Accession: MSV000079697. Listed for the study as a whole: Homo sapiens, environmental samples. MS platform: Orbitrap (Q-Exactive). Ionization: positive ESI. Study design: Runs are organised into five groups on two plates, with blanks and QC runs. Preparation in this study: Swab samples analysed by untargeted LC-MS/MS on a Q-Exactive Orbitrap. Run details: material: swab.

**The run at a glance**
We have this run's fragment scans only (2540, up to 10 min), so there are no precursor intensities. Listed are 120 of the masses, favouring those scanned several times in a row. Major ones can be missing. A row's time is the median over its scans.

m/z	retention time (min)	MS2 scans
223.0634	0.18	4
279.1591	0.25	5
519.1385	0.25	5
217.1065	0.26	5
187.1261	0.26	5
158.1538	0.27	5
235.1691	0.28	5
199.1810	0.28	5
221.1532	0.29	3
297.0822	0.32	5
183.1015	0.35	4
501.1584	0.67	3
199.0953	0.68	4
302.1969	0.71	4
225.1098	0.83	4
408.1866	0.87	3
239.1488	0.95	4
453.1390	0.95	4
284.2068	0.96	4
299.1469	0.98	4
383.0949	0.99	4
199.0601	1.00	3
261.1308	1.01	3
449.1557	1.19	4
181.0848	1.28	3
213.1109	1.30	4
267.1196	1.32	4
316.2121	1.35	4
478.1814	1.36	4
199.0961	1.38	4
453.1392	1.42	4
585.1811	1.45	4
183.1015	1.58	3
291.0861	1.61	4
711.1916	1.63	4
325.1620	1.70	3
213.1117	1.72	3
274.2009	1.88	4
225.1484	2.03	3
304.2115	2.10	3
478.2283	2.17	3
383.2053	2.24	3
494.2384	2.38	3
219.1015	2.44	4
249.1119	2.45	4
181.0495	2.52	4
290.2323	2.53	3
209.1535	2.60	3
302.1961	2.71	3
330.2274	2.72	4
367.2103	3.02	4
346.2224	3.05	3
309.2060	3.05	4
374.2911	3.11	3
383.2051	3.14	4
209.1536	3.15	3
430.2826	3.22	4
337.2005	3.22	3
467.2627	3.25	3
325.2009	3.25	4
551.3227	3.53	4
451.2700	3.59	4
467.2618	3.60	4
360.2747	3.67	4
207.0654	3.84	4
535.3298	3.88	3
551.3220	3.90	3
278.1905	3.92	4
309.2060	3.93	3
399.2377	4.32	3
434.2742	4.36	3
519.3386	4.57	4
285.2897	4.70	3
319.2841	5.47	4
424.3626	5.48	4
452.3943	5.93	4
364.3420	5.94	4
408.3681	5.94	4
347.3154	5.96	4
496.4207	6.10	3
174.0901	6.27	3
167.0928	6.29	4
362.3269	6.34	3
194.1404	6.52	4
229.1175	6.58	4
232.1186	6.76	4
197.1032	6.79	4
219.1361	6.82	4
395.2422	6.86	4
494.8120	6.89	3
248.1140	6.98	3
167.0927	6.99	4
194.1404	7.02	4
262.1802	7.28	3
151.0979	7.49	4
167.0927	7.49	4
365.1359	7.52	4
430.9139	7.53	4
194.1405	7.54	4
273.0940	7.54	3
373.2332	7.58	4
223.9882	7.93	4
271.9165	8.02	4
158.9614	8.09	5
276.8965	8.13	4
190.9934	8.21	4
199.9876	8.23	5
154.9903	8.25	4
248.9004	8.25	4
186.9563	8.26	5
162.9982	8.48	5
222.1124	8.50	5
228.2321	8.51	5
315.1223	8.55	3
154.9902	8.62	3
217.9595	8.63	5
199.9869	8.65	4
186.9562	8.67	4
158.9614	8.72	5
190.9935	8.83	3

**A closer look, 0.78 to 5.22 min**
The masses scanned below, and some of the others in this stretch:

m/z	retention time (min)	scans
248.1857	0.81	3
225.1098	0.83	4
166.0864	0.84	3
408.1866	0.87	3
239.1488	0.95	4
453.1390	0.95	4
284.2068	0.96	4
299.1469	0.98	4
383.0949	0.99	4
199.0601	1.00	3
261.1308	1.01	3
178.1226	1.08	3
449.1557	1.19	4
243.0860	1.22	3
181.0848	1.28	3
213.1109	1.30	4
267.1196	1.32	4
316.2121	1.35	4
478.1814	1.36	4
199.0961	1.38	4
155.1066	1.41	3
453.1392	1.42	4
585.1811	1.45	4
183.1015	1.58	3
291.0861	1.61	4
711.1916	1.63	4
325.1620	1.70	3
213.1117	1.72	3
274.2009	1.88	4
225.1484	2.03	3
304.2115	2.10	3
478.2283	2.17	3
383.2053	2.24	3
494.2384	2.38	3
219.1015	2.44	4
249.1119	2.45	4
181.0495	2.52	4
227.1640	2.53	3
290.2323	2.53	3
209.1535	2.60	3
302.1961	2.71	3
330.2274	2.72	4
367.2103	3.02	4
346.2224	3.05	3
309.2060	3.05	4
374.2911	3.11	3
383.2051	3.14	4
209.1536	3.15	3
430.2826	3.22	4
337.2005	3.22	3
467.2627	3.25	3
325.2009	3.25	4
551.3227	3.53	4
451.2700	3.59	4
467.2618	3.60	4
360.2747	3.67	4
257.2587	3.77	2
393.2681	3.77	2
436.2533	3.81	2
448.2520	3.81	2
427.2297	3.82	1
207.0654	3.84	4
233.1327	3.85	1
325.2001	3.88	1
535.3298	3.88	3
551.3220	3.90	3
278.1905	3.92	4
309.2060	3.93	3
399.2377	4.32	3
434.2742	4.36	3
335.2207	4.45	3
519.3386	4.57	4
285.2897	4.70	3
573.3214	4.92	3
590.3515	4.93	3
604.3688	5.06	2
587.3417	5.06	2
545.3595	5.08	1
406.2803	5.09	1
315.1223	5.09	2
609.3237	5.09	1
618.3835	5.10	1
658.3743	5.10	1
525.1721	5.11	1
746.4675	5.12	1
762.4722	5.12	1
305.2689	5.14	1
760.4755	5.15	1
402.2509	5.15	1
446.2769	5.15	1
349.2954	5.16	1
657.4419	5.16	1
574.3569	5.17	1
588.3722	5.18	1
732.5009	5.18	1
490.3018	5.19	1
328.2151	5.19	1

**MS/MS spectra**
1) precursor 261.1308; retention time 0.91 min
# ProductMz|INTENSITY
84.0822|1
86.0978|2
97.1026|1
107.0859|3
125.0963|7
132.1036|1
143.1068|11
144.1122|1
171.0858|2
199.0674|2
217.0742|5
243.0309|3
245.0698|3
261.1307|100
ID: Fragments with one fitting formula: 107.0859 C8H11+.

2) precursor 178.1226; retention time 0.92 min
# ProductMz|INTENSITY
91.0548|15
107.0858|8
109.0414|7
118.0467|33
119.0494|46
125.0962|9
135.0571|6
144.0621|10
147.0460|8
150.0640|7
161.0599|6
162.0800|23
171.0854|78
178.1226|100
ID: Best ion formula, uncertain: C11H16NO+.

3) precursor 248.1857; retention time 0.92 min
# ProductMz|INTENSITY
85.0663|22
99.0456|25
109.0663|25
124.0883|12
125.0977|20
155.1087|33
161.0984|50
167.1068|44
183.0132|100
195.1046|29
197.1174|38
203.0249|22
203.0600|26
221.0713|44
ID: Best ion formula, uncertain: C12H26NO4+. A better scan would help confirm this. Much of the strong signal is not assigned to this ion.

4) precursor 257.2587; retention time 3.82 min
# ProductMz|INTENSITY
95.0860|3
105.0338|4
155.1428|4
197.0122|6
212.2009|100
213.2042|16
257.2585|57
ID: Likely N-[3-(dimethylamino)propyl]decanamide, CCCCCCCCCC(=O)NCCCN(C)C (C15H32N2O, [M+H]+). Confidence 0.78. Class: Fatty Acyls.
Peaks: 257.2585 C15H33N2O+ precursor; 212.2009 C13H26NO+ (C2H7N lost)
Structure candidates for C15H32N2O [M+H]+, most likely first: N-[3-(dimethylamino)propyl]decanamide, CCCCCCCCCC(=O)NCCCN(C)C: 0.78; other: 0.22

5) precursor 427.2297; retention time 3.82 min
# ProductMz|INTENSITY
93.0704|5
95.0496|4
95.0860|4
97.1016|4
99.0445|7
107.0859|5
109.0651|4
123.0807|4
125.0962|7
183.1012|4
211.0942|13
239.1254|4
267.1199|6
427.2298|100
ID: Best ion formula, uncertain: C20H36NaO8+.
Peaks: 427.2298 C20H36NaO8+ precursor; 267.1199 C12H20NaO5+; 239.1254 C11H20NaO4+; 211.0942 C9H16NaO4+; 183.1012 C10H15O3+; 109.0651 C7H9O+; 107.0859 C8H11+; 99.0445 C5H7O2+; 97.1016 C7H13+; 95.0860 C7H11+; 95.0496 C6H7O+; 93.0704 C7H9+

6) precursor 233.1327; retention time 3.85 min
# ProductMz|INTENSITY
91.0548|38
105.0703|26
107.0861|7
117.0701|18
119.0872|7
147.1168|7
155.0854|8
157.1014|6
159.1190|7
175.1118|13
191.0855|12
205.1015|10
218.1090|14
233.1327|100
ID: Composition C18H17+; not identified further. A better scan would help confirm this. Confidence 0.97.
Peaks: 233.1327 C18H17+ precursor; 218.1090 C17H14+•; 205.1015 C16H13+ (C2H4 lost); 191.0855 C15H11+ (C3H6 lost); 157.1014 C12H13+ (C6H4 lost); 155.0854 C12H11+ (C6H6 lost); 117.0701 C9H9+; 107.0861 C8H11+; 105.0703 C8H9+; 91.0548 C7H7+

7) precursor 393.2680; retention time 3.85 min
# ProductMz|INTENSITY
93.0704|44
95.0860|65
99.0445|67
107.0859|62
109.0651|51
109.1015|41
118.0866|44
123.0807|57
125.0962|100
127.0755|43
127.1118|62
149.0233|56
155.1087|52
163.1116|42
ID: Fragments with one fitting formula: 127.1118 C8H15O+, 127.0755 C7H11O2+, 118.0866 C5H12NO2+, 109.1015 C8H13+, 109.0651 C7H9O+, 107.0859 C8H11+, 99.0445 C5H7O2+, 95.0860 C7H11+, 93.0704 C7H9+.

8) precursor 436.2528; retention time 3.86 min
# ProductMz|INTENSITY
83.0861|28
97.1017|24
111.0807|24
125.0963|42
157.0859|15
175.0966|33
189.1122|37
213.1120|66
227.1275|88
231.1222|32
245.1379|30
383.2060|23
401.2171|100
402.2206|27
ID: Best ion formula, uncertain: C20H38NO9+.
Peaks: 401.2171 C20H33O8+ (H2O + NH3 lost); 383.2060 C20H31O7+ (2 H2O + NH3 lost); 245.1379 C12H21O5+; 231.1222 C11H19O5+; 227.1275 C12H19O4+; 213.1120 C11H17O4+; 189.1122 C9H17O4+; 175.0966 C8H15O4+; 157.0859 C8H13O3+; 111.0807 C7H11O+; 97.1017 C7H13+; 83.0861 C6H11+

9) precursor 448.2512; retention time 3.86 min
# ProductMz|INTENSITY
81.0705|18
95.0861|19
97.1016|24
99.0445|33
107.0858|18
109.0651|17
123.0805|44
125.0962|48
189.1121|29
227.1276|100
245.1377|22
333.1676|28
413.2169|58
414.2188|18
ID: Best ion formula, uncertain: C21H38NO9+.
Peaks: 413.2169 C21H33O8+ (H2O + NH3 lost); 245.1377 C12H21O5+; 227.1276 C12H19O4+; 189.1121 C9H17O4+; 109.0651 C7H9O+; 107.0858 C8H11+; 99.0445 C5H7O2+; 97.1016 C7H13+; 95.0861 C7H11+; 81.0705 C6H9+

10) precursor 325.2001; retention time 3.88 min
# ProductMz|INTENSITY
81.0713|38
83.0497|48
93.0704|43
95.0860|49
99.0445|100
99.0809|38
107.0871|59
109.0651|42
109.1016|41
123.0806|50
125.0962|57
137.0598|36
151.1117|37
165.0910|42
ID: Ion C18H29O5+, likely [M+H]+ of C18H28O5; structure open. Confidence 0.88.
Peaks: 165.0910 C10H13O2+; 151.1117 C10H15O+; 137.0598 C8H9O2+; 109.1016 C8H13+; 109.0651 C7H9O+; 99.0809 C6H11O+; 99.0445 C5H7O2+; 95.0860 C7H11+; 93.0704 C7H9+; 83.0497 C5H7O+
Structure candidates for C18H28O5 [M+H]+, most likely first: Hymeglusin, CC(=CC(=O)O)C=C(C)CC(C)CCCCC1OC(=O)C1CO: 0.09; CC12CC3OCCCC3OC1CC1OC3CCCOC3CC1O2: 0.05; other: 0.86

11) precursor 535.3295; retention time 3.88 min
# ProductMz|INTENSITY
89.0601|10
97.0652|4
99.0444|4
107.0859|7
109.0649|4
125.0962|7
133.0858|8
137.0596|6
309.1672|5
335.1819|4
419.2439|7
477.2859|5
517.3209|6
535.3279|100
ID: Mass differences fit H2O to 517.3209. Fragments with one fitting formula: 133.0858 C6H13O3+, 109.0649 C7H9O+, 107.0859 C8H11+, 99.0444 C5H7O2+, 97.0652 C6H9O+, 89.0601 C4H9O2+. Commonly read as 133.0858 (polyethylene glycol unit), 89.0601 (polyethylene glycol unit), though other structures fit.

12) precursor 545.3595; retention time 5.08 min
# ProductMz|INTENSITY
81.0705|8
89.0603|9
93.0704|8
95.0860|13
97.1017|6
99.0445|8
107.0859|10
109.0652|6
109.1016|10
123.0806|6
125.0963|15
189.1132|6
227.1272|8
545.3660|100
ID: Fragments with one fitting formula: 109.1016 C8H13+, 109.0652 C7H9O+, 107.0859 C8H11+, 99.0445 C5H7O2+, 97.1017 C7H13+, 95.0860 C7H11+, 93.0704 C7H9+, 89.0603 C4H9O2+, 81.0705 C6H9+. Commonly read as 89.0603 (polyethylene glycol unit), though other structures fit. Formula candidates: C29H54O7P+ 0.47.

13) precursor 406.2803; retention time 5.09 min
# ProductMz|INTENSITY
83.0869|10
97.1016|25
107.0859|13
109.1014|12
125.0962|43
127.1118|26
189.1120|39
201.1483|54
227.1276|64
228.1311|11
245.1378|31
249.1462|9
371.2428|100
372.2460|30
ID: Best ion formula, uncertain: C20H40NO7+.
Peaks: 371.2428 C20H35O6+ (H2O + NH3 lost); 245.1378 C12H21O5+; 201.1483 C11H21O3+; 189.1120 C9H17O4+; 127.1118 C8H15O+; 109.1014 C8H13+; 107.0859 C8H11+; 97.1016 C7H13+

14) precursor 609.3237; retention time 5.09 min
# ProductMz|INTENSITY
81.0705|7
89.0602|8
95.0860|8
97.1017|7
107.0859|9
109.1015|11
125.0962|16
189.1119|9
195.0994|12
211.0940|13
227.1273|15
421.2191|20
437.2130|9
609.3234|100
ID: Best ion formula, uncertain: C30H50NaO11+.
Peaks: 609.3234 C30H50NaO11+ precursor; 421.2191 C21H34NaO7+; 227.1273 C12H19O4+; 211.0940 C9H16NaO4+; 195.0994 C9H16NaO3+; 189.1119 C9H17O4+; 109.1015 C8H13+; 107.0859 C8H11+; 97.1017 C7H13+; 95.0860 C7H11+; 89.0602 C4H9O2+; 81.0705 C6H9+

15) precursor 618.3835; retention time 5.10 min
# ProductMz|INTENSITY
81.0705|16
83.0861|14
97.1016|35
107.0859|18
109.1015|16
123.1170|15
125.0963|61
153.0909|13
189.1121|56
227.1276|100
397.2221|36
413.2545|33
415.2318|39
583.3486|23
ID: Best ion formula, uncertain: C31H56NO11+.
Peaks: 583.3486 C31H51O10+ (H2O + NH3 lost); 415.2318 C21H35O8+; 413.2545 C22H37O7+; 397.2221 C21H33O7+; 227.1276 C12H19O4+; 189.1121 C9H17O4+; 153.0909 C9H13O2+; 123.1170 C9H15+; 109.1015 C8H13+; 107.0859 C8H11+; 97.1016 C7H13+; 83.0861 C6H11+; 81.0705 C6H9+

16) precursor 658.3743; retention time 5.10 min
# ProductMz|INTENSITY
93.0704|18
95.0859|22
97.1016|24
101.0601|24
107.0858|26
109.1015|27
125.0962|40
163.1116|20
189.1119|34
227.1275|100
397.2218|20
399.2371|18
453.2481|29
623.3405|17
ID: Fragments with one fitting formula: 109.1015 C8H13+, 107.0858 C8H11+, 101.0601 C5H9O2+, 97.1016 C7H13+, 95.0859 C7H11+, 93.0704 C7H9+.

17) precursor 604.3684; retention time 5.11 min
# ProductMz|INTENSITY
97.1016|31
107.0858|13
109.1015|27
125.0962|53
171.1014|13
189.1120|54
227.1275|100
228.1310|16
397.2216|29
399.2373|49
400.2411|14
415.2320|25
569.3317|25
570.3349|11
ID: Best ion formula, uncertain: C30H54NO11+.
Peaks: 569.3317 C30H49O10+ (H2O + NH3 lost); 415.2320 C21H35O8+; 399.2373 C21H35O7+; 397.2216 C21H33O7+; 227.1275 C12H19O4+; 189.1120 C9H17O4+; 171.1014 C9H15O3+; 109.1015 C8H13+; 107.0858 C8H11+; 97.1016 C7H13+

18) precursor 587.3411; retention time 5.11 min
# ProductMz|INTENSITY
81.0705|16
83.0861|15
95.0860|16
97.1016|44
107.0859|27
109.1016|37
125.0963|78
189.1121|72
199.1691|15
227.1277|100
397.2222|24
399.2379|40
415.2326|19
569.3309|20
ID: Best ion formula, uncertain: C30H51O11+.
Peaks: 569.3309 C30H49O10+ (H2O lost); 415.2326 C21H35O8+; 399.2379 C21H35O7+; 397.2222 C21H33O7+; 227.1277 C12H19O4+; 199.1691 C12H23O2+; 189.1121 C9H17O4+; 109.1016 C8H13+; 107.0859 C8H11+; 97.1016 C7H13+; 95.0860 C7H11+; 83.0861 C6H11+; 81.0705 C6H9+

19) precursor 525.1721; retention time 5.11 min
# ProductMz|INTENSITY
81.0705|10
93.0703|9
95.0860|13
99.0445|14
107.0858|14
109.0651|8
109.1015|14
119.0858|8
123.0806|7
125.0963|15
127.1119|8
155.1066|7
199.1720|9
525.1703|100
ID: Fragments with one fitting formula: 127.1119 C8H15O+, 119.0858 C9H11+, 109.1015 C8H13+, 109.0651 C7H9O+, 107.0858 C8H11+, 99.0445 C5H7O2+, 95.0860 C7H11+, 93.0703 C7H9+, 81.0705 C6H9+. Formula candidates: C23H29N2O12+ 0.27. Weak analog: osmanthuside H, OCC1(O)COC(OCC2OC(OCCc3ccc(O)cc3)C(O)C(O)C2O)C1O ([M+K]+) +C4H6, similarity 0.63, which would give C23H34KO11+.

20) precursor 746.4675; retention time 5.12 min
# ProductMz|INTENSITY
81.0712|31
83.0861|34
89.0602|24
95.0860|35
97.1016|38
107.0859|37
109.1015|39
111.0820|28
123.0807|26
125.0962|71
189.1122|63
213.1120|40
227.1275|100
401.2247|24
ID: Fragments with one fitting formula: 109.1015 C8H13+, 107.0859 C8H11+, 97.1016 C7H13+, 95.0860 C7H11+, 89.0602 C4H9O2+, 83.0861 C6H11+. Commonly read as 89.0602 (polyethylene glycol unit), though other structures fit.

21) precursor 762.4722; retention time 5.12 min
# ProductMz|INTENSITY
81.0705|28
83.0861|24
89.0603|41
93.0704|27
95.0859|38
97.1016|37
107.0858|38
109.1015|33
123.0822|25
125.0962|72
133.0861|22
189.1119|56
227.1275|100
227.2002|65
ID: Fragments with one fitting formula: 133.0861 C6H13O3+, 109.1015 C8H13+, 107.0858 C8H11+, 97.1016 C7H13+, 95.0859 C7H11+, 93.0704 C7H9+, 89.0603 C4H9O2+, 83.0861 C6H11+, 81.0705 C6H9+. Commonly read as 133.0861 (polyethylene glycol unit), 89.0603 (polyethylene glycol unit), though other structures fit.

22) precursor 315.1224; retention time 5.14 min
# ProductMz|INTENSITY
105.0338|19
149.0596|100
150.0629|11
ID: Likely Diethylene glycol dibenzoate, O=C(OCCOCCOC(=O)c1ccccc1)c1ccccc1 or a close isomer (C18H18O5, [M+H]+). Confidence 0.89.
Peaks: 149.0596 C9H9O2+; 105.0338 C7H5O+
Structure candidates for C18H18O5 [M+H]+, most likely first: Diethylene glycol dibenzoate, O=C(OCCOCCOC(=O)c1ccccc1)c1ccccc1: 0.42; other: 0.58

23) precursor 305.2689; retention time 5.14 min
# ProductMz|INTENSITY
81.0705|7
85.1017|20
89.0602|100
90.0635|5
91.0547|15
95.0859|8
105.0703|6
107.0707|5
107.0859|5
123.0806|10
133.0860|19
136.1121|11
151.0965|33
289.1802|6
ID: [M+H]+ of C17H36O4; a weak lead is 2-[2-(2-undecoxyethoxy)ethoxy]ethanol, CCCCCCCCCCCOCCOCCOCCO or something close to it. Confidence 0.66. Class: Organooxygen compounds.
Peaks: 151.0965 C6H15O4+; 107.0859 C8H11+; 107.0707 C4H11O3+; 105.0703 C8H9+; 95.0859 C7H11+; 91.0547 C7H7+; 85.1017 C6H13+; 81.0705 C6H9+

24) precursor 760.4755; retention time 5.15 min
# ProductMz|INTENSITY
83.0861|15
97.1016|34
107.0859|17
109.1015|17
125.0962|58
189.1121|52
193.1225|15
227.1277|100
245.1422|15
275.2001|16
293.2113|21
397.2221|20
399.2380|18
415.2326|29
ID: Fragments with one fitting formula: 109.1015 C8H13+, 107.0859 C8H11+, 97.1016 C7H13+, 83.0861 C6H11+.

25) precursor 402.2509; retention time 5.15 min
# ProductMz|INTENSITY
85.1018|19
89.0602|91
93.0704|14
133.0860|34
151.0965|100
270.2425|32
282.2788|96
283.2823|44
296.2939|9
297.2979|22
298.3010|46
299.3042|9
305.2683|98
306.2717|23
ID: Best ion formula, uncertain: C17H40NO7S+. A better scan would help confirm this. Confidence 0.77.
Peaks: 305.2683 C17H37O4+ (H3NO3S lost); 270.2425 C16H32NO2+; 151.0965 C6H15O4+; 133.0860 C6H13O3+; 93.0704 C7H9+; 89.0602 C4H9O2+; 85.1018 C6H13+

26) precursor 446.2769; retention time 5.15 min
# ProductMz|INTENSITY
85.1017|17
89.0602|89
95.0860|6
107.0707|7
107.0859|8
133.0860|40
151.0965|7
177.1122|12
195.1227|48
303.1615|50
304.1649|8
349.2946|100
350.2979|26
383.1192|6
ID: Ion C19H44NO8S+, likely [M+NH4]+ of C19H40O8S; structure open. A better scan would help confirm this. Confidence 0.70.
Peaks: 349.2946 C19H41O5+ (H3NO3S lost); 195.1227 C8H19O5+; 177.1122 C8H17O4+; 151.0965 C6H15O4+; 133.0860 C6H13O3+; 107.0859 C8H11+; 107.0707 C4H11O3+; 95.0860 C7H11+; 89.0602 C4H9O2+; 85.1017 C6H13+
Structure candidates for C19H40O8S [M+NH4]+, most likely first: CCCCCCCCCCCOCCOCCOCCOCCOS(=O)(=O)O: 0.37; other: 0.63

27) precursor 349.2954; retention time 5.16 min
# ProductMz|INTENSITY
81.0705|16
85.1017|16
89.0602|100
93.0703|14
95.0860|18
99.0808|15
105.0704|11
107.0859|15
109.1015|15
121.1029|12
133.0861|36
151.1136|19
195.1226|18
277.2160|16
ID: [M+H]+ of C19H40O5; a weak lead is 2-[2-[2-(2-undecoxyethoxy)ethoxy]ethoxy]ethanol, CCCCCCCCCCCOCCOCCOCCOCCO or something close to it. Confidence 0.50. Class: Organooxygen compounds.
Peaks: 195.1226 C8H19O5+; 109.1015 C8H13+; 107.0859 C8H11+; 105.0704 C8H9+; 99.0808 C6H11O+; 95.0860 C7H11+; 93.0703 C7H9+; 85.1017 C6H13+; 81.0705 C6H9+

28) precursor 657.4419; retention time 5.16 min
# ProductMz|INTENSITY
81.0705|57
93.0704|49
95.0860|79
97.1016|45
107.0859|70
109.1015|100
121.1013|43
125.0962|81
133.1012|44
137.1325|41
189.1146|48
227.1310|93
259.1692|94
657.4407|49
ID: [M+H]+ of C32H64O13; best candidate, uncertain: CCCCCCCCCC(=O)OCCOCCOCCOCCOCCOCCOCCOCCOCCOCCOCCO. A better scan would help confirm this. Confidence 0.66.
Peaks: 657.4407 C32H65O13+ precursor; 259.1692 C17H23O2+; 137.1325 C10H17+; 133.1012 C10H13+; 121.1013 C9H13+; 109.1015 C8H13+; 107.0859 C8H11+; 97.1016 C7H13+; 95.0860 C7H11+; 93.0704 C7H9+; 81.0705 C6H9+
Structure candidates for C32H64O13 [M+H]+, most likely first: CCCCCCCCCC(=O)OCCOCCOCCOCCOCCOCCOCCOCCOCCOCCOCCO: 0.66; other: 0.34

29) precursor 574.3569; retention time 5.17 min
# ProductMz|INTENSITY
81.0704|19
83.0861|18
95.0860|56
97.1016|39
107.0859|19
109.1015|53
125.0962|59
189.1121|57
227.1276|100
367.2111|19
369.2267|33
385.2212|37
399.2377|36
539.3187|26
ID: Fragments with one fitting formula: 109.1015 C8H13+, 107.0859 C8H11+, 97.1016 C7H13+, 95.0860 C7H11+, 83.0861 C6H11+, 81.0704 C6H9+.

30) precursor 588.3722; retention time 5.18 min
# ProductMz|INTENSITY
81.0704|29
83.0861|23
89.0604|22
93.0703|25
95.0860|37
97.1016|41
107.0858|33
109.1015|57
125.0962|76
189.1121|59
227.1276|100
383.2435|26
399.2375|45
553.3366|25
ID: Best ion formula, uncertain: C30H54NO10+. The call may need more than this one scan. Confidence 0.71.
Peaks: 553.3366 C30H49O9+ (H2O + NH3 lost); 399.2375 C21H35O7+; 383.2435 C21H35O6+; 227.1276 C12H19O4+; 189.1121 C9H17O4+; 109.1015 C8H13+; 107.0858 C8H11+; 97.1016 C7H13+; 95.0860 C7H11+; 93.0703 C7H9+; 89.0604 C4H9O2+; 83.0861 C6H11+; 81.0704 C6H9+
Structure candidates for C30H50O10 [M+NH4]+, most likely first: CC(O)CC1CCC(C(C)C(=O)OC(C)CC2CCC(C(C)C(=O)OC(C)CC3CCC(C(C)C(=O)O)O3)O2)O1 (in silico): 0.14; other: 0.86

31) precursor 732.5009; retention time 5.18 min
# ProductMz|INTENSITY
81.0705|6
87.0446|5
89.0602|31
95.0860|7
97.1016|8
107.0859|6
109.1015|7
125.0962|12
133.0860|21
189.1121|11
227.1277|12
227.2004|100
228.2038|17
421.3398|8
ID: Fragments with one fitting formula: 133.0860 C6H13O3+, 109.1015 C8H13+, 107.0859 C8H11+, 97.1016 C7H13+, 95.0860 C7H11+, 89.0602 C4H9O2+, 81.0705 C6H9+. Commonly read as 133.0860 (polyethylene glycol unit), 89.0602 (polyethylene glycol unit), though other structures fit. Formula candidates: C35H75NO12P+ 0.12.

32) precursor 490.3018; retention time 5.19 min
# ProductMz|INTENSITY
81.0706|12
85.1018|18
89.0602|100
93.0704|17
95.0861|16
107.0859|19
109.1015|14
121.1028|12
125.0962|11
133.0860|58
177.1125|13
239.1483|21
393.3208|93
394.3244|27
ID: Ion C21H48NO9S+, likely [M+NH4]+ of C21H44O9S; structure open. A better scan would help confirm this. Confidence 0.79.
Peaks: 393.3208 C21H45O6+ (H3NO3S lost); 239.1483 C10H23O6+; 177.1125 C8H17O4+; 133.0860 C6H13O3+; 109.1015 C8H13+; 107.0859 C8H11+; 95.0861 C7H11+; 93.0704 C7H9+; 89.0602 C4H9O2+; 85.1018 C6H13+; 81.0706 C6H9+
Structure candidates for C21H44O9S [M+NH4]+, most likely first: CCCCCCCCCCCOCCOCCOCCOCCOCCOS(=O)(=O)O (in silico): 0.13; other: 0.87

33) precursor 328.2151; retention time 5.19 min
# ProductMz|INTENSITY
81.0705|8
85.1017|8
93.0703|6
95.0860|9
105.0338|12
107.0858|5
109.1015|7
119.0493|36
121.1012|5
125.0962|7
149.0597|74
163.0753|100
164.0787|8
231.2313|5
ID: Fragments with one fitting formula: 121.1012 C9H13+, 109.1015 C8H13+, 95.0860 C7H11+, 93.0703 C7H9+, 85.1017 C6H13+, 81.0705 C6H9+.

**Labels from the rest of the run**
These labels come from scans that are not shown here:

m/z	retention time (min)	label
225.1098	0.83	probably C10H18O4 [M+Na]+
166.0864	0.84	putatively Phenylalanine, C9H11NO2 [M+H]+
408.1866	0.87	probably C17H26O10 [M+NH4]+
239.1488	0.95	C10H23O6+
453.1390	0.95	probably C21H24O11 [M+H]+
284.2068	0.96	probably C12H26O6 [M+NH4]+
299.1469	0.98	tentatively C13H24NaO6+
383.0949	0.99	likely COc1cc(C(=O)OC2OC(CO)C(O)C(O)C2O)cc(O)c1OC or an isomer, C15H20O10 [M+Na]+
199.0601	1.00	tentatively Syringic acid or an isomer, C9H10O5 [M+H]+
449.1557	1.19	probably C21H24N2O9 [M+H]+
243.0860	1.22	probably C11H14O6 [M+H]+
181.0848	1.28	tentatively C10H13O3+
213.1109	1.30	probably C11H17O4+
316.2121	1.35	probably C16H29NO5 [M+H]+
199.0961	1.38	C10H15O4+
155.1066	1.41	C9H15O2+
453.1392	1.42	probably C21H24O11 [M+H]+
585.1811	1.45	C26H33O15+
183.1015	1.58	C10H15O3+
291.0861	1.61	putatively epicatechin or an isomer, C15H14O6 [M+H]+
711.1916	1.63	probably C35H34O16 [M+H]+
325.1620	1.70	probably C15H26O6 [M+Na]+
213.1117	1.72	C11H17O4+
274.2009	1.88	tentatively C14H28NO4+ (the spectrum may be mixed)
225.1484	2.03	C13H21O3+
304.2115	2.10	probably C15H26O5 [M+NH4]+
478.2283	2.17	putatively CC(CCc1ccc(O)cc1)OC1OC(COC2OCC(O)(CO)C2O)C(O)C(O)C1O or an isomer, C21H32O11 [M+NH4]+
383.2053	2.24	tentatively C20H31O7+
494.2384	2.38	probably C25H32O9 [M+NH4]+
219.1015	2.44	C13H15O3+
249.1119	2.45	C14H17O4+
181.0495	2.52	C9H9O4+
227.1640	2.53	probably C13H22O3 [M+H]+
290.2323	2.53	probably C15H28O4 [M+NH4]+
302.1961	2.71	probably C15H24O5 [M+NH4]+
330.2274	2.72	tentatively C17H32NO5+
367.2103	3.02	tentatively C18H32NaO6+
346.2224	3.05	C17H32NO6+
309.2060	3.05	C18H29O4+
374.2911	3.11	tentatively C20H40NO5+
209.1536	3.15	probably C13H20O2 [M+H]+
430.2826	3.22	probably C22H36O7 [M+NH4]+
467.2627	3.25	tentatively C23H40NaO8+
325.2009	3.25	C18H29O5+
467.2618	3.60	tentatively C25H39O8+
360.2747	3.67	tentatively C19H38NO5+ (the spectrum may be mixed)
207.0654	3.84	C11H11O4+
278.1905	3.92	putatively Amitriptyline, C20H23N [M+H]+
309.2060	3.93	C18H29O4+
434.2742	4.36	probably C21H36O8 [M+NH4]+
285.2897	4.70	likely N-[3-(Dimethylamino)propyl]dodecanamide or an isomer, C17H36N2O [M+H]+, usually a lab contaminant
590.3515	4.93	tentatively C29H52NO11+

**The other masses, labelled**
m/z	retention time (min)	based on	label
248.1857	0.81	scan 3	tentatively C12H26NO4+ (the spectrum may be mixed)
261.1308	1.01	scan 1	unknown
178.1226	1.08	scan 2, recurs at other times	tentatively C11H16NO+ (perhaps background, or a peak's tail)
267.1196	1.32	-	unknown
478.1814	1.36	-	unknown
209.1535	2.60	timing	probably [M+H-H2O]+ of the molecule that gives 227.1640 (C13H22O3)
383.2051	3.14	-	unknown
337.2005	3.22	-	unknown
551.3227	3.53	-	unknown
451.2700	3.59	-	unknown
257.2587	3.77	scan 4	likely N-[3-(dimethylamino)propyl]decanamide, C15H32N2O [M+H]+, usually a lab contaminant
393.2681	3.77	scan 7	unknown
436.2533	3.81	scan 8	tentatively C20H38NO9+
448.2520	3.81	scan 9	tentatively C21H38NO9+
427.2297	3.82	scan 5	tentatively C20H36NaO8+
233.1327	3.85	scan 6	probably C18H17+
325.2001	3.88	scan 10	probably C18H28O5 [M+H]+
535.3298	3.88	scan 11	unknown
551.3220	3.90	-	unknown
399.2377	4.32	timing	probably [M+H-H2O]+ of the molecule that gives 434.2742 (C21H36O8)
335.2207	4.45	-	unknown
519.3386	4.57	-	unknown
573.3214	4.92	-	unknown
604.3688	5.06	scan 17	tentatively C30H54NO11+
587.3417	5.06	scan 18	tentatively C30H51O11+
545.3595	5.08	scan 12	unknown
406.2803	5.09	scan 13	tentatively C20H40NO7+
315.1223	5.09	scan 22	likely Diethylene glycol dibenzoate or an isomer, C18H18O5 [M+H]+, usually a lab contaminant
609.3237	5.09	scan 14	tentatively C30H50NaO11+
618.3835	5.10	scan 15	tentatively C31H56NO11+
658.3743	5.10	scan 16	unknown
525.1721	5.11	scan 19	unknown
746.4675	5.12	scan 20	unknown
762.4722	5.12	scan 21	unknown
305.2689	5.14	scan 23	tentatively 2-[2-(2-undecoxyethoxy)ethoxy]ethanol or an isomer, C17H36O4 [M+H]+, usually a lab contaminant
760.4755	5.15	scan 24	unknown
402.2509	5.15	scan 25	tentatively C17H40NO7S+
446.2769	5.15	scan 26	probably C19H40O8S [M+NH4]+
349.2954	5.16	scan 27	tentatively 2-[2-[2-(2-undecoxyethoxy)ethoxy]ethoxy]ethanol or an isomer, C19H40O5 [M+H]+, usually a lab contaminant
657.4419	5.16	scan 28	tentatively CCCCCCCCCC(=O)OCCOCCOCCOCCOCCOCCOCCOCCOCCOCCOCCO, C32H64O13 [M+H]+, usually a lab contaminant
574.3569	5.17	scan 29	unknown
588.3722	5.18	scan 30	tentatively C30H54NO10+
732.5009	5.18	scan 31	unknown
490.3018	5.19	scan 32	probably C21H44O9S [M+NH4]+
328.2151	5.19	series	likely a PEG-type polymer or detergent, one of a series with steps of C2H4O

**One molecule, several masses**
- At 2.53 min, 2 masses probably come from one molecule, C13H22O3: 227.1640 [M+H]+ and 209.1535 [M+H-H2O]+.
- At 4.36 min, 2 masses probably come from one molecule, C21H36O8: 434.2742 [M+NH4]+ and 399.2377 [M+H-H2O]+.